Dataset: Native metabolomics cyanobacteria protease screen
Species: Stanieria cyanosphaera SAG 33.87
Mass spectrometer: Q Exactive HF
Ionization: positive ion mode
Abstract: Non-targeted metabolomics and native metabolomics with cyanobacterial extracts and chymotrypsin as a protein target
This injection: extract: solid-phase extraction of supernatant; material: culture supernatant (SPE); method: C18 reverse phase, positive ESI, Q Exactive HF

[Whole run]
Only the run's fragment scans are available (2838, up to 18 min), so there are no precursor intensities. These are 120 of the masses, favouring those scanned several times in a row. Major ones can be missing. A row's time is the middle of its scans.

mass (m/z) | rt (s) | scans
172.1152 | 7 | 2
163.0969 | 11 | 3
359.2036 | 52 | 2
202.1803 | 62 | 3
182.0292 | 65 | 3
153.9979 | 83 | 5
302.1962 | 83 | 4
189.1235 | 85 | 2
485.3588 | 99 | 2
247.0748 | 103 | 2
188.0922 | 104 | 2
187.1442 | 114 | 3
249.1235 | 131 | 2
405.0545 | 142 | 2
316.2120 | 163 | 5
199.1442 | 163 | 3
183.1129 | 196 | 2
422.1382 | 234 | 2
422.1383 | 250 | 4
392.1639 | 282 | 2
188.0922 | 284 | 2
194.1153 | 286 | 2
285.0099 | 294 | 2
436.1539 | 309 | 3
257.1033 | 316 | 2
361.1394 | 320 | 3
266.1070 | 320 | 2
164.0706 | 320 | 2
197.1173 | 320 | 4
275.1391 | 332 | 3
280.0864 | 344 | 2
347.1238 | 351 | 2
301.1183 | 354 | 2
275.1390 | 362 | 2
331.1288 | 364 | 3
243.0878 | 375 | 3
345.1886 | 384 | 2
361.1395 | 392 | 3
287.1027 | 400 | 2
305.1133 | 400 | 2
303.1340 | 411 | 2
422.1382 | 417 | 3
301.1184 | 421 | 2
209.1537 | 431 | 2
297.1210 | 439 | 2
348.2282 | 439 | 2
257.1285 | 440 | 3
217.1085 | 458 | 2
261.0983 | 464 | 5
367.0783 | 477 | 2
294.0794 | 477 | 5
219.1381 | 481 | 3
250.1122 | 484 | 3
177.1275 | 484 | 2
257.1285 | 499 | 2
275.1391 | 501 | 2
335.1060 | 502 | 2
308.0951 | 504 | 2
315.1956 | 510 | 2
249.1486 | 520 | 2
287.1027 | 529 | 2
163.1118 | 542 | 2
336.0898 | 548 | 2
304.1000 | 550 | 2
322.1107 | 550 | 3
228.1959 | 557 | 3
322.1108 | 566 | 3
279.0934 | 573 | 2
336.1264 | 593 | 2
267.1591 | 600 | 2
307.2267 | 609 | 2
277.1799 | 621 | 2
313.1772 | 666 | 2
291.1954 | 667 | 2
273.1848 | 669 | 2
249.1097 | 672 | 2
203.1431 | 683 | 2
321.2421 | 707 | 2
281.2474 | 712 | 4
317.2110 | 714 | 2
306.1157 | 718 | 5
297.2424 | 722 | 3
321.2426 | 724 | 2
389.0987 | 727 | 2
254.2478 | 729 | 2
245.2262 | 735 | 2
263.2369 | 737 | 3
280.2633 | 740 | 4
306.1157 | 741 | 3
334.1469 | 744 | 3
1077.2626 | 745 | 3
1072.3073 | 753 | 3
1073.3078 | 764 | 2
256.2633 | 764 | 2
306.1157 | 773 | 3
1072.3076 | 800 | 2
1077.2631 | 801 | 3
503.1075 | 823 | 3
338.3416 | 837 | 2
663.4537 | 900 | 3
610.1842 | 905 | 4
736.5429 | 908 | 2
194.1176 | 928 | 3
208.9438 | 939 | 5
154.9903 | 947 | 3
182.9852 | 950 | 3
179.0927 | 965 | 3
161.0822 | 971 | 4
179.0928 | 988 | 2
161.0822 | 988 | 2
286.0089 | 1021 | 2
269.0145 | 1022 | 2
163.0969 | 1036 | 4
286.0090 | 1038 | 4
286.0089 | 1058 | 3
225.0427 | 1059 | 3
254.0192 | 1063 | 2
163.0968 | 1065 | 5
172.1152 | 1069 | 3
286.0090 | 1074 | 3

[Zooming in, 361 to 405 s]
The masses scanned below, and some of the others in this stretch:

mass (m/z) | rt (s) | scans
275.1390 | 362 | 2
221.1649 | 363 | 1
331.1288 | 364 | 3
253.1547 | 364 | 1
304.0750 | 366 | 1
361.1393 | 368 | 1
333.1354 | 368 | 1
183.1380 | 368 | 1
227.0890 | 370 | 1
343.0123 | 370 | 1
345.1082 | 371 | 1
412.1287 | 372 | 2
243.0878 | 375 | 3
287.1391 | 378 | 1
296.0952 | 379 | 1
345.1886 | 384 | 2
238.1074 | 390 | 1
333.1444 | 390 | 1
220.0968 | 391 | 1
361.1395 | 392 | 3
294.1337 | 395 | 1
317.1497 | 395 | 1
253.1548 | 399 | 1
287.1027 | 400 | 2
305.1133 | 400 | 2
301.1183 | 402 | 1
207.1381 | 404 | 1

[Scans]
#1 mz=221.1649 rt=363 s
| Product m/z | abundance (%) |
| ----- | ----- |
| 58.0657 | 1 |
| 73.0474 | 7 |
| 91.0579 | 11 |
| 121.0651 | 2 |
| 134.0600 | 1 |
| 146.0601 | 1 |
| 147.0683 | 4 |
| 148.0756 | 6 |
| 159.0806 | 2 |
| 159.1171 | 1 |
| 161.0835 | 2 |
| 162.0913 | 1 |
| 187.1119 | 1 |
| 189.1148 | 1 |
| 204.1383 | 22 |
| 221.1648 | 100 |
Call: Likely formula C13H20N2O ([M+H]+, ion C13H21N2O+).
Peak assignments:
  221.1648 C13H21N2O+ (precursor)
  204.1383 C13H18NO+ loss of NH3
  162.0913 C10H12NO+ loss of C3H9N
  161.0835 C10H11NO+•
  148.0756 C9H10NO+ loss of C4H11N
  147.0683 C9H9NO+•
  121.0651 C8H9O+

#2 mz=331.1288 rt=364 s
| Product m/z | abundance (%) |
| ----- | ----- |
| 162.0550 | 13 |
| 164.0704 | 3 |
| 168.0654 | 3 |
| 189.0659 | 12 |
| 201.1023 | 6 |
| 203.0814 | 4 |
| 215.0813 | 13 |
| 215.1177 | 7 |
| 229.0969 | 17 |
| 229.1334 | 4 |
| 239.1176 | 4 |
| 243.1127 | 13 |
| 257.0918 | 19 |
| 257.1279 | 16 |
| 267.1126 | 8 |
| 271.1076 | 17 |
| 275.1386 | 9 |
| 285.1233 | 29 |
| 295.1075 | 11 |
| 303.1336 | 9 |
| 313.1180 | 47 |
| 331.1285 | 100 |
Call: The ion is C17H19N2O5+.
Peak assignments:
  331.1285 C17H19N2O5+ (precursor)
  285.1233 C16H17N2O3+ loss of CH2O2
  271.1076 C15H15N2O3+ loss of C2H4O2
  267.1126 C16H15N2O2+ loss of CH2O2 + H2O
  257.0918 C14H13N2O3+ loss of C3H6O2
  243.1127 C14H15N2O2+ loss of C3H4O3
  239.1176 C15H15N2O+ loss of C2H4O4
  229.1334 C14H17N2O+
  229.0969 C13H13N2O2+
  215.1177 C13H15N2O+
  215.0813 C12H11N2O2+
  203.0814 C11H11N2O2+
  201.1023 C12H13N2O+
  189.0659 C10H9N2O2+
  168.0654 C8H10NO3+
  164.0704 C9H10NO2+
  162.0550 C9H8NO2+

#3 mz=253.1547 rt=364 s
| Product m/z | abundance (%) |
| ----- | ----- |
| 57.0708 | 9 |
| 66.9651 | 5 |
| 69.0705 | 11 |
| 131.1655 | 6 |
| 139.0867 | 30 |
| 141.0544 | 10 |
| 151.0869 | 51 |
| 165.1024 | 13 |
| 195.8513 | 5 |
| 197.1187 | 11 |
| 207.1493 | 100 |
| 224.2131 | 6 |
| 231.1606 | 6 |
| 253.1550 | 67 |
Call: Likely formula C13H20N2O3 ([M+H]+, ion C13H21N2O3+). Class: Carboxylic acids and derivatives.
Peak assignments:
  253.1550 C13H21N2O3+ (precursor)
  207.1493 C12H19N2O+ loss of CH2O2
  197.1187 C11H17O3+ loss of C2H4N2
  165.1024 C9H13N2O+ loss of C4H8O2
  151.0869 C8H11N2O+
  141.0544 C7H9O3+
  139.0867 C7H11N2O+
  69.0705 C5H9+
  57.0708 C4H9+

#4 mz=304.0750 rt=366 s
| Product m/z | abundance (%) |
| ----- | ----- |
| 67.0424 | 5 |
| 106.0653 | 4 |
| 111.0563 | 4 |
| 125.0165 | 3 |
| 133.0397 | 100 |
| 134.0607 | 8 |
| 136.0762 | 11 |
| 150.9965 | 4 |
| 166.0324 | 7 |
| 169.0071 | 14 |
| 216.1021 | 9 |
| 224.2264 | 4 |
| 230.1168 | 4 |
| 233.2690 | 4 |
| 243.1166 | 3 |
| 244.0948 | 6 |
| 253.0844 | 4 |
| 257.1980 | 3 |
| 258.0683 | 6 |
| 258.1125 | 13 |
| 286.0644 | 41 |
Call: Tentative composition C14H14N3O3S+.
Peak assignments:
  286.0644 C14H12N3O2S+ loss of H2O
  216.1021 C13H14NO2+ loss of CN2OS
  169.0071 C6H5N2O2S+
  166.0324 C8H8NOS+
  136.0762 C8H10NO+
  134.0607 C8H8NO+
  133.0397 C7H5N2O+
  106.0653 C7H8N+

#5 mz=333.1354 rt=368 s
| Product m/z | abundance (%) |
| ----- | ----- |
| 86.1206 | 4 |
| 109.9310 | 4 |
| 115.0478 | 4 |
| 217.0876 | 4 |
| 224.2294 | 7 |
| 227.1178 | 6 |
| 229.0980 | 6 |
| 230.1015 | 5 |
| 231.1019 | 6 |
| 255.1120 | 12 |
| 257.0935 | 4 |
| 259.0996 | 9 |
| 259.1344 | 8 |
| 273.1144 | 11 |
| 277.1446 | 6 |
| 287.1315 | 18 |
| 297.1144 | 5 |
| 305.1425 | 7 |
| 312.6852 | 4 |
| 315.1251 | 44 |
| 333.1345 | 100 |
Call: Tentative composition C17H19N2O5+. The selected precursor is its M+2 isotope peak.

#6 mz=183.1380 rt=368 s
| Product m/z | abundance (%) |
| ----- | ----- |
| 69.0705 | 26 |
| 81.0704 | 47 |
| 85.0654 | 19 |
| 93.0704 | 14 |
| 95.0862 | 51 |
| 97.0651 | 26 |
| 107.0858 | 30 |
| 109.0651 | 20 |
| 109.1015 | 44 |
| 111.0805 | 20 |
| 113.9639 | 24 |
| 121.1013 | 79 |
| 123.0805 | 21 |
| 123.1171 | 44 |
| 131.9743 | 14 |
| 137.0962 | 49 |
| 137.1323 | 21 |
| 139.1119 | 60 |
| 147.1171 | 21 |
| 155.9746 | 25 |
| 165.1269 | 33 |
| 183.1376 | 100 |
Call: The ion is C11H19O2+.
Peak assignments:
  183.1376 C11H19O2+ (precursor)
  165.1269 C11H17O+ loss of H2O
  147.1171 C11H15+ loss of 2 H2O
  139.1119 C9H15O+ loss of C2H4O
  137.1323 C10H17+ loss of CH2O2
  137.0962 C9H13O+ loss of C2H6O
  123.1171 C9H15+ loss of C2H4O2
  123.0805 C8H11O+ loss of C3H8O
  121.1013 C9H13+ loss of C2H6O2
  111.0805 C7H11O+ loss of C4H8O
  109.1015 C8H13+ loss of C3H6O2
  109.0651 C7H9O+ loss of C4H10O
  107.0858 C8H11+ loss of C3H8O2
  97.0651 C6H9O+ loss of C5H10O
  95.0862 C7H11+ loss of C4H8O2
  93.0704 C7H9+ loss of C4H10O2
  85.0654 C5H9O+ loss of C6H10O
  81.0704 C6H9+
  69.0705 C5H9+
Ranked candidates for C11H18O2 [M+H]+:
  4-(2-hydroxyethyl)-3,5,5-trimethylcyclohex-2-en-1-one, CC1=CC(=O)CC(C)(C)C1CCO, p=12%
  other, p=88%

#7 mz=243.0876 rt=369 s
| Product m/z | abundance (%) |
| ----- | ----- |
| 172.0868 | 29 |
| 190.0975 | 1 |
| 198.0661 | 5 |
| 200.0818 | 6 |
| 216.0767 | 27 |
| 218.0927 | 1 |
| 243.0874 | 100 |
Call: Level 2: lumichrome | C12H10N4O2 | [M+H]+ | c1(O)nc(O)c2nc3cc(C)c(C)cc3nc2n1 Regioisomers cannot be ruled out by MS2.
Peak assignments:
  243.0874 C12H11N4O2+ (precursor)
  216.0767 C11H10N3O2+ loss of HCN
  200.0818 C11H10N3O+ loss of HNCO
  198.0661 C11H8N3O+ loss of CH3NO
  172.0868 C10H10N3+ loss of C2HNO2

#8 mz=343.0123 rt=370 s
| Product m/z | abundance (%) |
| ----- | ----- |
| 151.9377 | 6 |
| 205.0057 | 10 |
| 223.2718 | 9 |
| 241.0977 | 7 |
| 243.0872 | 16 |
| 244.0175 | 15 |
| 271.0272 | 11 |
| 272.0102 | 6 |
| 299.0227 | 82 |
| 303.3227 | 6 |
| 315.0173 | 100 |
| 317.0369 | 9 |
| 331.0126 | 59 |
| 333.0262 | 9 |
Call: Precursor loses CO to 315.0173, CO2 to 299.0227.

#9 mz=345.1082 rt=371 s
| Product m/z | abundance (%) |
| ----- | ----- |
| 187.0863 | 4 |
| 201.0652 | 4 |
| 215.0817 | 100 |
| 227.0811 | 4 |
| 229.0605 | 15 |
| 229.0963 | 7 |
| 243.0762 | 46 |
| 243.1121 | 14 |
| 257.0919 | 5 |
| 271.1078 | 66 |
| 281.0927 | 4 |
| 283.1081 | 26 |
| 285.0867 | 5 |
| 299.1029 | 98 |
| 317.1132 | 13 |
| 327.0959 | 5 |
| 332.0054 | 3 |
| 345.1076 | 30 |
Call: The ion is C17H17N2O6+.
Peak assignments:
  345.1076 C17H17N2O6+ (precursor)
  317.1132 C16H17N2O5+ loss of CO
  299.1029 C16H15N2O4+ loss of CH2O2
  283.1081 C16H15N2O3+ loss of CH2O3
  281.0927 C16H13N2O3+ loss of CH2O2 + H2O
  271.1078 C15H15N2O3+ loss of C2H2O3
  257.0919 C14H13N2O3+ loss of C3H4O3
  243.0762 C13H11N2O3+
  229.0605 C12H9N2O3+
  215.0817 C12H11N2O2+
  187.0863 C11H11N2O+

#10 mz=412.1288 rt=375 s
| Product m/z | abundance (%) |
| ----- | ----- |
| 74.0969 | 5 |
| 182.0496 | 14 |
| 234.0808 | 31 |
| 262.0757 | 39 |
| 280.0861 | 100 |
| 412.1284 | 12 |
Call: Likely formula C16H21N5O6S ([M+H]+, ion C16H22N5O6S+).
Peak assignments:
  412.1284 C16H22N5O6S+ (precursor)
  74.0969 C4H12N+
Ranked candidates for C16H21N5O6S [M+H]+:
  CSc1nc(NCC=C(C)C(=O)O)c2ncn(C3OC(CO)C(O)C3O)c2n1 (in silico), p=15%
  other, p=85%

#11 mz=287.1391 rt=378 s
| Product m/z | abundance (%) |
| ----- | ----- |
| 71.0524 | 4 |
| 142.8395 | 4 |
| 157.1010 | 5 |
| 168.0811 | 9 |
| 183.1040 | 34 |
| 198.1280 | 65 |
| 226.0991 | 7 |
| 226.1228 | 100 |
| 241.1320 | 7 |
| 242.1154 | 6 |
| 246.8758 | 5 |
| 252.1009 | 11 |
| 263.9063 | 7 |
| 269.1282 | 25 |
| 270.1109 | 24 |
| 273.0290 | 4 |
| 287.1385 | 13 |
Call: Likely formula C16H18N2O3 ([M+H]+, ion C16H19N2O3+).
Peak assignments:
  287.1385 C16H19N2O3+ (precursor)
  269.1282 C16H17N2O2+ loss of H2O
  226.1228 C15H16NO+ loss of CH3NO2
  198.1280 C14H16N+ loss of C2H3NO3
  183.1040 C13H13N+•
  168.0811 C12H10N+
  157.1010 C12H13+

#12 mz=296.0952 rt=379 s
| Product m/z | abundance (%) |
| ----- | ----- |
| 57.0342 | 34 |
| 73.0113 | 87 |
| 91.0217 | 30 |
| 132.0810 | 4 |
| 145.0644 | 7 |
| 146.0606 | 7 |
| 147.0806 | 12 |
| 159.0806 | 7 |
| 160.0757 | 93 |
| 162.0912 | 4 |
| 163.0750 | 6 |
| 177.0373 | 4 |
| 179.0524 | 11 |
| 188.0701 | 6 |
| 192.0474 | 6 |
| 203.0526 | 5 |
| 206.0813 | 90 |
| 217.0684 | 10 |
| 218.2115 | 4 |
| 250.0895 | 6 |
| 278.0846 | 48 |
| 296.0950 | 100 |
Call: Likely formula C14H17NO4S ([M+H]+, ion C14H18NO4S+).
Peak assignments:
  296.0950 C14H18NO4S+ (precursor)
  278.0846 C14H16NO3S+ loss of H2O
  250.0895 C13H16NO2S+ loss of CH2O2
  217.0684 C13H13OS+ loss of CH5NO3
  206.0813 C11H12NO3+ loss of C3H6OS
  203.0526 C12H11OS+ loss of C2H7NO3
  192.0474 C10H10NOS+
  188.0701 C11H10NO2+
  179.0524 C10H11OS+
  177.0373 C10H9OS+
  163.0750 C10H11O2+
  162.0912 C10H12NO+
  160.0757 C10H10NO+
  159.0806 C11H11O+
  147.0806 C10H11O+
  146.0606 C9H8NO+
  145.0644 C10H9O+
  132.0810 C9H10N+
  91.0217 C3H7OS+
  73.0113 C3H5S+
  57.0342 C3H5O+

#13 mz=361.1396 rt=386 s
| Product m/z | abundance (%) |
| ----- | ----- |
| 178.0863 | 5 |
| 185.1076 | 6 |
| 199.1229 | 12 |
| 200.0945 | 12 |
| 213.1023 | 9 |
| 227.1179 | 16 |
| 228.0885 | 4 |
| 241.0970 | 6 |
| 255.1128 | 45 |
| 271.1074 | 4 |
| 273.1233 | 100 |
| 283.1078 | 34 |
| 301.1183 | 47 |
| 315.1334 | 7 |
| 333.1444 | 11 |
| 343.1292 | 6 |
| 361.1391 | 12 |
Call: Likely formula C18H20N2O6 ([M+H]+, ion C18H21N2O6+).
Peak assignments:
  361.1391 C18H21N2O6+ (precursor)
  343.1292 C18H19N2O5+ loss of H2O
  333.1444 C17H21N2O5+ loss of CO
  301.1183 C16H17N2O4+ loss of C2H4O2
  283.1078 C16H15N2O3+ loss of C2H6O3
  273.1233 C15H17N2O3+ loss of C3H4O3
  255.1128 C15H15N2O2+
  241.0970 C14H13N2O2+
  227.1179 C14H15N2O+
  213.1023 C13H13N2O+
  200.0945 C12H12N2O+•
  199.1229 C13H15N2+
  185.1076 C12H13N2+
  178.0863 C10H12NO2+
Ranked candidates for C18H20N2O6 [M+H]+:
  CC1=C(CCC(=O)O)C(=Cc2[nH]c(C=O)c(C)c2CCC(=O)O)NC1=O (in silico), p=9%
  Cc1c(-c2[nH]c(C=O)c(CCC(=O)O)c2C)[nH]c(C=O)c1CCC(=O)O (in silico), p=3%
  Cc1c(C=O)[nH]c(-c2[nH]c(C=O)c(C)c2CCC(=O)O)c1CCC(=O)O (in silico), p=3%
  other, p=85%

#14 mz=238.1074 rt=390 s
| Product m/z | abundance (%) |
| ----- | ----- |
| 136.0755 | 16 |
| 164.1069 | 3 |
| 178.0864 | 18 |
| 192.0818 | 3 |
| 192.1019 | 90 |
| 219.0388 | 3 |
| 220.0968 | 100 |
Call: Likely formula C12H15NO4 ([M+H]+, ion C12H16NO4+).
Peak assignments:
  220.0968 C12H14NO3+ loss of H2O
  192.1019 C11H14NO2+ loss of CH2O2
  178.0864 C10H12NO2+ loss of C2H4O2
  136.0755 C8H10NO+

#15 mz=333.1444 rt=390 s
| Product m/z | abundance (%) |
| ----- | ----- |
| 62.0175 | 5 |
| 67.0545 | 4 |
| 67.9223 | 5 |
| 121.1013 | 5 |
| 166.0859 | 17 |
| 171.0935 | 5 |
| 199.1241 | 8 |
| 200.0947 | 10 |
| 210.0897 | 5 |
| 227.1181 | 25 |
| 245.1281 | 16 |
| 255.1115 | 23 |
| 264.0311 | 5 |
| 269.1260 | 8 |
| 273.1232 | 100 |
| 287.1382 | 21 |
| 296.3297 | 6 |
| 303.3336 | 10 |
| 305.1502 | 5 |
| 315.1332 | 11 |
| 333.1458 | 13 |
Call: Likely formula C17H20N2O5 ([M+H]+, ion C17H21N2O5+).
Peak assignments:
  333.1458 C17H21N2O5+ (precursor)
  305.1502 C16H21N2O4+ loss of CO
  273.1232 C15H17N2O3+ loss of C2H4O2
  255.1115 C12H17NO5+•
  227.1181 C14H15N2O+
  200.0947 C12H12N2O+•
  199.1241 C13H15N2+
  166.0859 C9H12NO2+
  121.1013 C9H13+
  67.0545 C5H7+
Ranked candidates for C17H20N2O5 [M+H]+:
  CC1=C(CCC(=O)O)C(=O)NC1=Cc1[nH]cc(CCC(=O)O)c1C (in silico), p=12%
  CCC1=C(C)C(=O)NC1=Cc1[nH]c(C(=O)O)c(CCC(=O)O)c1C, p=7%
  CC1=C(CCC(=O)O)C(=Cc2[nH]cc(C)c2CCC(=O)O)NC1=O (in silico), p=6%
  CC1=C(CCC(=O)O)C(C=C2NCC(C=O)=C2CCC(=O)O)=NC1, p=5%
  other, p=70%

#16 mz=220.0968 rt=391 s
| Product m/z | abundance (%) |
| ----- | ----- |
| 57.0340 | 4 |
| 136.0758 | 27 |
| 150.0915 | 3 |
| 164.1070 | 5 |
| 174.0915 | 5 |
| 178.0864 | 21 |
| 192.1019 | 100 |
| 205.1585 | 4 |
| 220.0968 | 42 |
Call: Appears at about the same time as scan 14, and together they fit one molecule, C12H15NO4, as [M+H]+ there and [M+H-H2O]+ here. That would make the ion C12H14NO3+.
Peak assignments:
  220.0968 C12H14NO3+ (precursor)
  192.1019 C11H14NO2+ loss of CO
  178.0864 C10H12NO2+ loss of C2H2O
  174.0915 C11H12NO+ loss of CH2O2
  164.1070 C10H14NO+ loss of C2O2
  136.0758 C8H10NO+ loss of C4H4O2
  57.0340 C3H5O+

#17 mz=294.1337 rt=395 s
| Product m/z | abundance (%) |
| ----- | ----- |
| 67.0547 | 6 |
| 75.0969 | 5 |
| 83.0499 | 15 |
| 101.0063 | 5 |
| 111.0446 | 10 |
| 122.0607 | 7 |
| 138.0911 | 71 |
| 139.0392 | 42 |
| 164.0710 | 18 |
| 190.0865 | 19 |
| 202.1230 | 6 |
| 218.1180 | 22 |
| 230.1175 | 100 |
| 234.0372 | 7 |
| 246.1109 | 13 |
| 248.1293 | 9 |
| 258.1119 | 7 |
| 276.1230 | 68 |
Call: Likely formula C15H19NO5 ([M+H]+, ion C15H20NO5+).
Peak assignments:
  276.1230 C15H18NO4+ loss of H2O
  248.1293 C14H18NO3+ loss of CH2O2
  230.1175 C14H16NO2+ loss of CH2O2 + H2O
  218.1180 C13H16NO2+ loss of C2H4O3
  202.1230 C13H16NO+ loss of C2H4O4
  190.0865 C11H12NO2+
  164.0710 C9H10NO2+
  139.0392 C7H7O3+
  138.0911 C8H12NO+
  122.0607 C7H8NO+
  111.0446 C6H7O2+
  83.0499 C5H7O+
  67.0547 C5H7+

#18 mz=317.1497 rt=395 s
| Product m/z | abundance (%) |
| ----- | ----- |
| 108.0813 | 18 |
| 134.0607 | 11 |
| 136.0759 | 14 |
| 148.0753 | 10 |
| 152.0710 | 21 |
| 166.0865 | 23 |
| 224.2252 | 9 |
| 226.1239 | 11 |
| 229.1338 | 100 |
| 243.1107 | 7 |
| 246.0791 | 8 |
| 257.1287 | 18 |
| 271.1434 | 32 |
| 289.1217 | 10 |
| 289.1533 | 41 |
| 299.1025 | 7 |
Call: Likely formula C17H20N2O4 ([M+H]+, ion C17H21N2O4+).
Peak assignments:
  257.1287 C15H17N2O2+ loss of C2H4O2
  229.1338 C14H17N2O+ loss of C3H4O3
  226.1239 C15H16NO+ loss of C2H5NO3
  166.0865 C9H12NO2+
  152.0710 C8H10NO2+
  148.0753 C9H10NO+
  136.0759 C8H10NO+
  134.0607 C8H8NO+
  108.0813 C7H10N+

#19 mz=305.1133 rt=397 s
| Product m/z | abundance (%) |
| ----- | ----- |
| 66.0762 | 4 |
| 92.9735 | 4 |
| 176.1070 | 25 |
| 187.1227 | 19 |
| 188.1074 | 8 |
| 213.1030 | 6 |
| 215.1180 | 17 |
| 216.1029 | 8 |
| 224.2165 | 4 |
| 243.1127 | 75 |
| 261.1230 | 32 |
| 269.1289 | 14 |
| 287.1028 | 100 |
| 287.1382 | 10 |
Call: Likely formula C15H16N2O5 ([M+H]+, ion C15H17N2O5+).
Peak assignments:
  287.1028 C15H15N2O4+ loss of H2O
  243.1127 C14H15N2O2+ loss of CH2O3
  216.1029 C13H14NO2+ loss of C2H3NO3
  215.1180 C13H15N2O+ loss of C2H2O4
  213.1030 C13H13N2O+ loss of C2H4O4
  188.1074 C12H14NO+
  187.1227 C12H15N2+
  176.1070 C11H14NO+

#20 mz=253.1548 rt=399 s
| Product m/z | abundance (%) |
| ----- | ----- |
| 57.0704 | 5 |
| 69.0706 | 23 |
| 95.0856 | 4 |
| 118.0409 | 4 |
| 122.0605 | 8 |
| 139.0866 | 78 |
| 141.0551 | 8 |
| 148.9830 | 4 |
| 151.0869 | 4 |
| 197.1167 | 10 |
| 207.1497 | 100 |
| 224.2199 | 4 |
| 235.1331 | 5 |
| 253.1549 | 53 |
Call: Likely formula C13H20N2O3 ([M+H]+, ion C13H21N2O3+). Class: Carboxylic acids and derivatives.
Peak assignments:
  253.1549 C13H21N2O3+ (precursor)
  207.1497 C12H19N2O+ loss of CH2O2
  151.0869 C8H11N2O+
  141.0551 C7H9O3+
  139.0866 C7H11N2O+
  122.0605 C7H8NO+
  69.0706 C5H9+
  57.0704 C4H9+

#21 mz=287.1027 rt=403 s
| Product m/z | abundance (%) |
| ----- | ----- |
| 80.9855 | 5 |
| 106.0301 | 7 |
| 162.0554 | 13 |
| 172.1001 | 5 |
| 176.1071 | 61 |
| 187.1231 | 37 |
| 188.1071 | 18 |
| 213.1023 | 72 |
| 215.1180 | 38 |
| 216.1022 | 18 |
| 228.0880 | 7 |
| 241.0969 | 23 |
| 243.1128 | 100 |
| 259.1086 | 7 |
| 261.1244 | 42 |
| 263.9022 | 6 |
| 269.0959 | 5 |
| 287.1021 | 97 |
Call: Elutes with scan 19, and together they fit one molecule, C15H16N2O5, as [M+H]+ there and [M+H-H2O]+ here. That would make the ion C15H15N2O4+.
Peak assignments:
  287.1021 C15H15N2O4+ (precursor)
  259.1086 C14H15N2O3+ loss of CO
  243.1128 C14H15N2O2+ loss of CO2
  241.0969 C14H13N2O2+ loss of CH2O2
  216.1022 C13H14NO2+ loss of C2HNO2
  215.1180 C13H15N2O+ loss of C2O3
  213.1023 C13H13N2O+ loss of C2H2O3
  188.1071 C12H14NO+ loss of C3HNO3
  187.1231 C12H15N2+ loss of C3O4
  162.0554 C9H8NO2+

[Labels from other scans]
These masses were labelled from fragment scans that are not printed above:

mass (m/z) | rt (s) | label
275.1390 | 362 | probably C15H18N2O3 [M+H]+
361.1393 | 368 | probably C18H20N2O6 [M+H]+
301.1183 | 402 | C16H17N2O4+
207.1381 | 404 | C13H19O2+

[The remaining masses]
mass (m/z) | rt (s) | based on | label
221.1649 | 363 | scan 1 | probably C13H20N2O [M+H]+
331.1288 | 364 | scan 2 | C17H19N2O5+
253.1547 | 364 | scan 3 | probably C13H20N2O3 [M+H]+
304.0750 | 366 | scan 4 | tentatively C14H14N3O3S+
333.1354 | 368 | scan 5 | perhaps an isotope peak of C17H19N2O5+
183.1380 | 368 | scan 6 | C11H19O2+
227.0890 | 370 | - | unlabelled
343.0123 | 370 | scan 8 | unlabelled
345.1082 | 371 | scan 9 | C17H17N2O6+
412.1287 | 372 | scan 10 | probably C16H21N5O6S [M+H]+
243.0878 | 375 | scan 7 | putatively lumichrome, C12H10N4O2 [M+H]+
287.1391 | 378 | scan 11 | probably C16H18N2O3 [M+H]+
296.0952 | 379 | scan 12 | probably C14H17NO4S [M+H]+
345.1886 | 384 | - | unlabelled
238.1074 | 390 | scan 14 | probably C12H15NO4 [M+H]+
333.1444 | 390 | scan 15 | probably C17H20N2O5 [M+H]+
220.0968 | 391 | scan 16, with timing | probably [M+H-H2O]+ of the molecule that gives 238.1074 (C12H15NO4)
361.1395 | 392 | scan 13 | probably C18H20N2O6 [M+H]+
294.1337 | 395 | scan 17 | probably C15H19NO5 [M+H]+
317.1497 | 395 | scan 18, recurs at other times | probably C17H20N2O4 [M+H]+ (perhaps background, or a peak's tail)
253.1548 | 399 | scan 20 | probably C13H20N2O3 [M+H]+
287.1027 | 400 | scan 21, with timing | probably [M+H-H2O]+ of the molecule that gives 305.1133 (C15H16N2O5)
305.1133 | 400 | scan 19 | probably C15H16N2O5 [M+H]+

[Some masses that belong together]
- At 390 s, 2 masses probably come from one molecule, C12H15NO4: 238.1074 [M+H]+ and 220.0968 [M+H-H2O]+.
- At 400 s, 2 masses probably come from one molecule, C15H16N2O5: 305.1133 [M+H]+ and 287.1027 [M+H-H2O]+.